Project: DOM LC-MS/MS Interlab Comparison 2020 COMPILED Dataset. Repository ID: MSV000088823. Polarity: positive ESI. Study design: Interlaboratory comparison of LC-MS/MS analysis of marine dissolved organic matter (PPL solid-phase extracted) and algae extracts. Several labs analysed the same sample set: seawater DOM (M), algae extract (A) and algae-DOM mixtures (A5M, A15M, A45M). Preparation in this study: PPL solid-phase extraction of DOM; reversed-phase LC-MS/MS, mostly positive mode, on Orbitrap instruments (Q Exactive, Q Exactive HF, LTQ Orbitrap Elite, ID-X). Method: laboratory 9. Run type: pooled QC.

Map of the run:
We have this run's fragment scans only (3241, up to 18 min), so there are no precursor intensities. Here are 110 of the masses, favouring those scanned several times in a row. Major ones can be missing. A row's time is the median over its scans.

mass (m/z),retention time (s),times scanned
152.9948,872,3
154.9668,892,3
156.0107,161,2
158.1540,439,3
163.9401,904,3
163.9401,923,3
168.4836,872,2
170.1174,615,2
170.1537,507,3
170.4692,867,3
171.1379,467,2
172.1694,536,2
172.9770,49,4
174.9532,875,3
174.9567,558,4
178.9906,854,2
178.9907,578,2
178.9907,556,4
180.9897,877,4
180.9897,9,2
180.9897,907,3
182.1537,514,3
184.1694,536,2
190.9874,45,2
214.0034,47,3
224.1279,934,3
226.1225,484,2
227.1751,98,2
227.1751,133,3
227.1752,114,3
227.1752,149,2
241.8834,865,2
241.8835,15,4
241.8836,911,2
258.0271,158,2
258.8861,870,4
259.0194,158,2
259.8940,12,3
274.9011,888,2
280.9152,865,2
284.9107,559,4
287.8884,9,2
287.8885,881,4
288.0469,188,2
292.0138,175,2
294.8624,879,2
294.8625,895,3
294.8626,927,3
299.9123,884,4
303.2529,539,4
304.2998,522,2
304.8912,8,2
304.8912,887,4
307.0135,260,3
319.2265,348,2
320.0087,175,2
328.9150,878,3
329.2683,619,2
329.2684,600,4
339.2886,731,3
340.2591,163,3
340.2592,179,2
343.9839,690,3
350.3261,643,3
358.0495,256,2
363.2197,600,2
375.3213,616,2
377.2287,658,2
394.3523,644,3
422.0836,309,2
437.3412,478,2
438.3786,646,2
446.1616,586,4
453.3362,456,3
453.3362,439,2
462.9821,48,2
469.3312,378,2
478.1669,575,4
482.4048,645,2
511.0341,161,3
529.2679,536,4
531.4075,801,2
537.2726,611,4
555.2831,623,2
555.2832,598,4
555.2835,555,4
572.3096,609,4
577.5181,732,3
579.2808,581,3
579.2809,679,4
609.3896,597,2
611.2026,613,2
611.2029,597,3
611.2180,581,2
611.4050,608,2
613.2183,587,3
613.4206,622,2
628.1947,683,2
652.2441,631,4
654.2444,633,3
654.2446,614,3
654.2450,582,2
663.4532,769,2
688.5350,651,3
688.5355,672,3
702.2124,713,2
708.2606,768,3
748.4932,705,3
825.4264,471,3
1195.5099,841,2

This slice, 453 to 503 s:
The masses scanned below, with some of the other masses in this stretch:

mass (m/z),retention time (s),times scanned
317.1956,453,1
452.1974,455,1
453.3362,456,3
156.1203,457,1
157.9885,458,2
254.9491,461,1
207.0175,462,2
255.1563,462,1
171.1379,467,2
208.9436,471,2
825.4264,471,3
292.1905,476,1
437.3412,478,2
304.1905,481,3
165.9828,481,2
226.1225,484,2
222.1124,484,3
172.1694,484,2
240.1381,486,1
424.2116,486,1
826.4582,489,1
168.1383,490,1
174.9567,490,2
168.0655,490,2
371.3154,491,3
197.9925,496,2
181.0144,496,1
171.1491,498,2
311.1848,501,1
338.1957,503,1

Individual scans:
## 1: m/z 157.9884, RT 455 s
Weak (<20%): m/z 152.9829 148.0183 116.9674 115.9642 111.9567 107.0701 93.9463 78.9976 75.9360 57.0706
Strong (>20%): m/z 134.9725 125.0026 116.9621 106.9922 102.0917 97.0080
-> Likely calcium adduct ion: CaC5H5NONa+. Confidence 0.66.

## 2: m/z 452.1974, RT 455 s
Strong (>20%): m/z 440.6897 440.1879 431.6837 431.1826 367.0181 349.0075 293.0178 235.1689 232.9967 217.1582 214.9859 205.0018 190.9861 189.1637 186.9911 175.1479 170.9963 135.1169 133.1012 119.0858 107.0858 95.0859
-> No confident formula. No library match.

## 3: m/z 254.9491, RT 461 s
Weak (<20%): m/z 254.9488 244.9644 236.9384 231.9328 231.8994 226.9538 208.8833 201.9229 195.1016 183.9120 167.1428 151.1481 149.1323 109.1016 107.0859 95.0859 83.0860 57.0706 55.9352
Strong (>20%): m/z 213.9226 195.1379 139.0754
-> Precursor loses H2O to 236.9384. No confident formula. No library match.

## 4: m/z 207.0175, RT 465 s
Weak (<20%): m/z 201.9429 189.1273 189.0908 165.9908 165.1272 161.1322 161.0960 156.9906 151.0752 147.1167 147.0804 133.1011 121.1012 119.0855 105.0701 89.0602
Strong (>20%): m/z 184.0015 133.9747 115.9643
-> No confident formula. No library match.

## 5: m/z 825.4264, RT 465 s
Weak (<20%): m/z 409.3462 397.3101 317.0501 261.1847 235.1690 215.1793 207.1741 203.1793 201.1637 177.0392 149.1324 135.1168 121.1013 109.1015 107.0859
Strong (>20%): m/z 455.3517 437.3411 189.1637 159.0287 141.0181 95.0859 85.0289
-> C42H65O16+; most likely C42H64O16 as [M+H]+. No structure assigned. Confidence 0.99.
Assigned peaks: 85.0289 = C4H5O2+ | 95.0859 = C7H11+ | 107.0859 = C8H11+ | 109.1015 = C8H13+ | 121.1013 = C9H13+ | 135.1168 = C10H15+ | 141.0181 = C6H5O4+ | 149.1324 = C11H17+ | 159.0287 = C6H7O5+ | 177.0392 = C6H9O6+ | 189.1637 = C14H21+ | 201.1637 = C15H21+ | 203.1793 = C15H23+ | 207.1741 = C14H23O+ | 215.1793 = C16H23+ | 235.1690 = C15H23O2+ | 261.1847 = C17H25O2+ | 317.0501 = C12H13O10+ | 397.3101 = C27H41O2+ | 409.3462 = C29H45O+ | 437.3411 = C30H45O2+ | 455.3517 = C30H47O3+

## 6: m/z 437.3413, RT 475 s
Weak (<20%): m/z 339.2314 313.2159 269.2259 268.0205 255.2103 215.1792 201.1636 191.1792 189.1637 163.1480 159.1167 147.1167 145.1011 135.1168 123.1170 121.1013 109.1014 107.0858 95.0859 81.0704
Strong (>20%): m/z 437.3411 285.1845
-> The ion is C30H45O2+. Confidence 1.00. Likely class: Prenol lipids.
Assigned peaks: 81.0704 = C6H9+ | 95.0859 = C7H11+ | 107.0858 = C8H11+ | 109.1014 = C8H13+ | 121.1013 = C9H13+ | 123.1170 = C9H15+ | 135.1168 = C10H15+ | 145.1011 = C11H13+ | 147.1167 = C11H15+ | 159.1167 = C12H15+ | 163.1480 = C12H19+ | 189.1637 = C14H21+ | 191.1792 = C14H23+ | 201.1636 = C15H21+ | 215.1792 = C16H23+ | 255.2103 = C19H27+ | 285.1845 = C19H25O2+ | 313.2159 = C21H29O2+ | 437.3411 = C30H45O2+ precursor

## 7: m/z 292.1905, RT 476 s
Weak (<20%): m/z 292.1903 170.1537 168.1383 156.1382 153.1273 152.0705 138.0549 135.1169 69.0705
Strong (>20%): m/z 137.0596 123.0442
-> C17H26NO3+; most likely C17H25NO3 as [M+H]+. No structure assigned. Confidence 0.89. Likely class: Phenols.
Assigned peaks: 69.0705 = C5H9+ | 123.0442 = C7H7O2+ | 135.1169 = C10H15+ | 137.0596 = C8H9O2+ | 138.0549 = C7H8NO2+ | 152.0705 = C8H10NO2+ | 153.1273 = C10H17O+ | 156.1382 = C9H18NO+ | 168.1383 = C10H18NO+ | 170.1537 = C10H20NO+ | 292.1903 = C17H26NO3+ precursor
Possible structures for C17H25NO3 [M+H]+ (probability): N-[(4-hydroxy-3-methoxyphenyl)methyl]non-6-enamide, CCC=CCCCCC(=O)NCc1ccc(O)c(OC)c1, p=17% | Norcapsaicin, COc1cc(CNC(=O)CCCC=CC(C)C)ccc1O, p=6% | N-[(3,4-dihydroxyphenyl)methyl]-8-methylnon-6-enamide, CC(C)C=CCCCCC(=O)NCc1ccc(O)c(O)c1, p=4% | not listed, p=73%

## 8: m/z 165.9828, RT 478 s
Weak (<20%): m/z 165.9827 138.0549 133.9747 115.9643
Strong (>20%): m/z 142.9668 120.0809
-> Likely inorganic or metal-containing ion. Confidence 0.80.

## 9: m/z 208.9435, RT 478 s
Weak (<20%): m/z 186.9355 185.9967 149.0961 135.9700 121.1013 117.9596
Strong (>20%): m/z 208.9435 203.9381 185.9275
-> Likely inorganic or metal-containing ion. Confidence 0.80.

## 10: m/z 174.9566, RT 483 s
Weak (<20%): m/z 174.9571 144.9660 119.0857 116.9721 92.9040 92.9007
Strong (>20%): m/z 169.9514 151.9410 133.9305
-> Likely inorganic or metal-containing ion. Confidence 0.80.

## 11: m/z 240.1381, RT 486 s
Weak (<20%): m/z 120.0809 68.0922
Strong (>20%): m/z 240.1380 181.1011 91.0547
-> Tentatively N,N-dibenzylacetamide, CC(=O)N(Cc1ccccc1)Cc1ccccc1 (C16H17NO, [M+H]+). Confidence 0.59.
Assigned peaks: 91.0547 = C7H7+ | 120.0809 = C8H10N+ | 181.1011 = C14H13+ (loss of C2H5NO) | 240.1380 = C16H18NO+ precursor
Possible structures for C16H17NO [M+H]+ (probability): N,N-dibenzylacetamide, CC(=O)N(Cc1ccccc1)Cc1ccccc1, p=59% | not listed, p=41%

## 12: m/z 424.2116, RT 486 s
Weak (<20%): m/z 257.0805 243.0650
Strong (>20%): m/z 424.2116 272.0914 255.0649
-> Tentative composition C25H30NO5+. Confidence 0.82.
Assigned peaks: 243.0650 = C14H11O4+ | 255.0649 = C15H11O4+ | 257.0805 = C15H13O4+ | 272.0914 = C15H14NO4+ | 424.2116 = C25H30NO5+ precursor

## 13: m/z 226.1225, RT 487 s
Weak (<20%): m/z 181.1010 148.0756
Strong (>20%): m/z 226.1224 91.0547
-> The ion is C15H16NO+. Confidence 1.00.
Assigned peaks: 91.0547 = C7H7+ | 148.0756 = C9H10NO+ (loss of C6H6) | 181.1010 = C14H13+ (loss of CH3NO) | 226.1224 = C15H16NO+ precursor

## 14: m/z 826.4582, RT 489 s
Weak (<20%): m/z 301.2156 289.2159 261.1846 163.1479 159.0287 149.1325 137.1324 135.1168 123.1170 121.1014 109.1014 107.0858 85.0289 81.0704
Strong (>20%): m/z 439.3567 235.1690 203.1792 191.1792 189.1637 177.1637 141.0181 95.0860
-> Level 3: related to the [M+NH4]+ ion of Zingibroside R1, CC1(C)CCC2(C(=O)O)CCC3(C)C(=CCC4C5(C)CCC(OC6OC(C(=O)O)C(O)C(O)C6OC6OC(CO)C(O)C(O)C6O)C(C)(C)C5CCC43C)C2C1, with +O -H2 (+13.9793 Da). (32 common, 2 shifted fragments) Likely C42H64O15, observed as [M+NH4]+. Likely change: CH2 oxidized to a carbonyl. The link is tentative.
Assigned peaks: 81.0704 = C6H9+ | 85.0289 = C4H5O2+ | 95.0860 = C7H11+ | 107.0858 = C8H11+ | 109.1014 = C8H13+ | 121.1014 = C9H13+ | 123.1170 = C9H15+ | 135.1168 = C10H15+ | 137.1324 = C10H17+ | 141.0181 = C6H5O4+ | 149.1325 = C11H17+ | 159.0287 = C6H7O5+ | 163.1479 = C12H19+ | 177.1637 = C13H21+ | 189.1637 = C14H21+ | 191.1792 = C14H23+ | 203.1792 = C15H23+ | 235.1690 = C15H23O2+ | 261.1846 = C17H25O2+ | 439.3567 = C30H47O2+

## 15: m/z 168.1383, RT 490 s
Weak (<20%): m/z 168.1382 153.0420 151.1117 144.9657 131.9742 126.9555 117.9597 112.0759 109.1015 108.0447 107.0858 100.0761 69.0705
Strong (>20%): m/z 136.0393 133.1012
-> The ion is C10H18NO+.

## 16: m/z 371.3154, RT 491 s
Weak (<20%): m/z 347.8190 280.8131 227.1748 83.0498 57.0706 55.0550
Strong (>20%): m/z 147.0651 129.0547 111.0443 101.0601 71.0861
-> [M+H]+ of Di(2-ethylhexyl) adipate (C22H42O4); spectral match. CCCCC(CC)COC(=O)CCCCC(=O)OCC(CC)CCCC.
Assigned peaks: 55.0550 = C4H7+ | 57.0706 = C4H9+ (piece *CCCC) | 71.0861 = C5H11+ | 101.0601 = C5H9O2+ | 111.0443 = C6H7O2+ | 129.0547 = C6H9O3+ | 147.0651 = C6H11O4+

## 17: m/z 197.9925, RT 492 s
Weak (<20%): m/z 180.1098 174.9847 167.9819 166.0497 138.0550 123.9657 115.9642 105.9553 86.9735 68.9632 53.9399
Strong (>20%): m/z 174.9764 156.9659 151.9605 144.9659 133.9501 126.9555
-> Likely inorganic or metal-containing ion. Confidence 0.80.

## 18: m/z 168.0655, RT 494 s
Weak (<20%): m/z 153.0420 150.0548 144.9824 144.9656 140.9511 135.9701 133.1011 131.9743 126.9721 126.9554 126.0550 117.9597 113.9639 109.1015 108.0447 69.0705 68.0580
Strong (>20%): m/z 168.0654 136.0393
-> Tentative composition C8H10NO3+. The call may need more than this one scan. Confidence 0.77.
Assigned peaks: 69.0705 = C5H9+ (loss of C3HNO3) | 108.0447 = C6H6NO+ (loss of C2H4O2) | 126.0550 = C6H8NO2+ (loss of C2H2O) | 136.0393 = C7H6NO2+ (loss of CH4O) | 150.0548 = C8H8NO2+ (loss of H2O) | 168.0654 = C8H10NO3+ precursor

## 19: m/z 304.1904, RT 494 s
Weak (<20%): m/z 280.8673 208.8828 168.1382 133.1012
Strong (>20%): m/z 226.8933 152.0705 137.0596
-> The ion is C18H26NO3+. Confidence 1.00.
Assigned peaks: 133.1012 = C10H13+ | 137.0596 = C8H9O2+ | 152.0705 = C8H10NO2+ | 168.1382 = C10H18NO+

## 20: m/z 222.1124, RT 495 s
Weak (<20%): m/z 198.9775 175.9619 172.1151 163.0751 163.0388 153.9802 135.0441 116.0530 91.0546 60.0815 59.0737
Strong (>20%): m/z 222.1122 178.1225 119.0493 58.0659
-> The ion is C12H16NO3+. Confidence 1.00.
Assigned peaks: 58.0659 = C3H8N+ | 60.0815 = C3H10N+ | 91.0546 = C7H7+ | 119.0493 = C8H7O+ | 135.0441 = C8H7O2+ (loss of C4H9NO) | 163.0388 = C9H7O3+ (loss of C3H9N) | 163.0751 = C10H11O2+ (loss of C2H5NO) | 178.1225 = C11H16NO+ (loss of CO2) | 222.1122 = C12H16NO3+ precursor
Possible structures for C12H16NO3 [M]+ (probability): C[N+](C)(C)CC(=O)c1ccc(C(=O)O)cc1 (in silico), p=9% | C[N+](C)(C)C(C(=O)O)C(=O)c1ccccc1 (in silico), p=7% | not listed, p=84%

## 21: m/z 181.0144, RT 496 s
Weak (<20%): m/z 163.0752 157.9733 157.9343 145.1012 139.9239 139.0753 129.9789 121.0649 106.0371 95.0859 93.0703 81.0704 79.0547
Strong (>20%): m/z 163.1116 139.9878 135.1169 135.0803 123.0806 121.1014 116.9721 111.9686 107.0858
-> Likely inorganic or metal-containing ion. This scan alone may not settle the call. Confidence 0.78.

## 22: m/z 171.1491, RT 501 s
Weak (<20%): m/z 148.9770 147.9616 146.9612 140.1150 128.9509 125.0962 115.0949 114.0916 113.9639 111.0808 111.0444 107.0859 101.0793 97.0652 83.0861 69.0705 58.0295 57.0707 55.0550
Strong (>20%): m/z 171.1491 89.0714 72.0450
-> C9H19N2O+; most likely C9H18N2O as [M+H]+. No structure assigned. Confidence 0.94.
Assigned peaks: 55.0550 = C4H7+ | 57.0707 = C4H9+ | 58.0295 = C2H4NO+ | 69.0705 = C5H9+ | 72.0450 = C3H6NO+ (loss of C6H13N) | 83.0861 = C6H11+ (loss of C3H8N2O) | 89.0714 = C3H9N2O+ (loss of C6H10) | 97.0652 = C6H9O+ (loss of C3H10N2) | 107.0859 = C8H11+ | 111.0808 = C7H11O+ (loss of C2H8N2) | 114.0916 = C6H12NO+ (loss of C3H7N) | 125.0962 = C8H13O+ (loss of CH6N2) | 171.1491 = C9H19N2O+ precursor

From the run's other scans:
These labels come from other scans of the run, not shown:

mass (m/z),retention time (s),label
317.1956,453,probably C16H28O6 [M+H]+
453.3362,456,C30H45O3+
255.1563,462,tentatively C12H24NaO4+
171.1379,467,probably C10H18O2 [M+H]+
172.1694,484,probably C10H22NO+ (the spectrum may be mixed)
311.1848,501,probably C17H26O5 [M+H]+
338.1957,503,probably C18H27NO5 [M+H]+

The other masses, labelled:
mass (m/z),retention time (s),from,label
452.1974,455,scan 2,no label
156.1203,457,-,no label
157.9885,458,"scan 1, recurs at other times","probably a calcium adduct ion (perhaps background, or a peak's tail)"
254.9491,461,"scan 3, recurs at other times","no label (perhaps background, or a peak's tail)"
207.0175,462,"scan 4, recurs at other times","no label (perhaps background, or a peak's tail)"
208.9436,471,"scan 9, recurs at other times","probably an inorganic or metal-containing ion (perhaps background, or a peak's tail)"
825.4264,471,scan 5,probably C42H64O16 [M+H]+
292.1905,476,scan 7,probably C17H25NO3 [M+H]+
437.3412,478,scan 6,C30H45O2+
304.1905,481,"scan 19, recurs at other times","C18H26NO3+ (perhaps background, or a peak's tail)"
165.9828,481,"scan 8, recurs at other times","probably an inorganic or metal-containing ion (perhaps background, or a peak's tail)"
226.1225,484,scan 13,C15H16NO+
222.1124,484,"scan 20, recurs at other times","C12H16NO3+ (perhaps background, or a peak's tail)"
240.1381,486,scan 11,"tentatively N,N-dibenzylacetamide, C16H17NO [M+H]+"
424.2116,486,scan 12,tentatively C25H30NO5+
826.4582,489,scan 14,probably C42H64O15 [M+NH4]+
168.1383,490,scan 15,probably C10H18NO+
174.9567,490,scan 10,probably an inorganic or metal-containing ion
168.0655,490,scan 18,tentatively C8H10NO3+
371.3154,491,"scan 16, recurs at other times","putatively Di(2-ethylhexyl) adipate, C22H42O4 [M+H]+, usually a lab contaminant (perhaps background, or a peak's tail)"
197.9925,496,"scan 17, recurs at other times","probably an inorganic or metal-containing ion (perhaps background, or a peak's tail)"
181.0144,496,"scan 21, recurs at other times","probably an inorganic or metal-containing ion (perhaps background, or a peak's tail)"
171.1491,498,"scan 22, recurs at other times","probably C9H18N2O [M+H]+ (perhaps background, or a peak's tail)"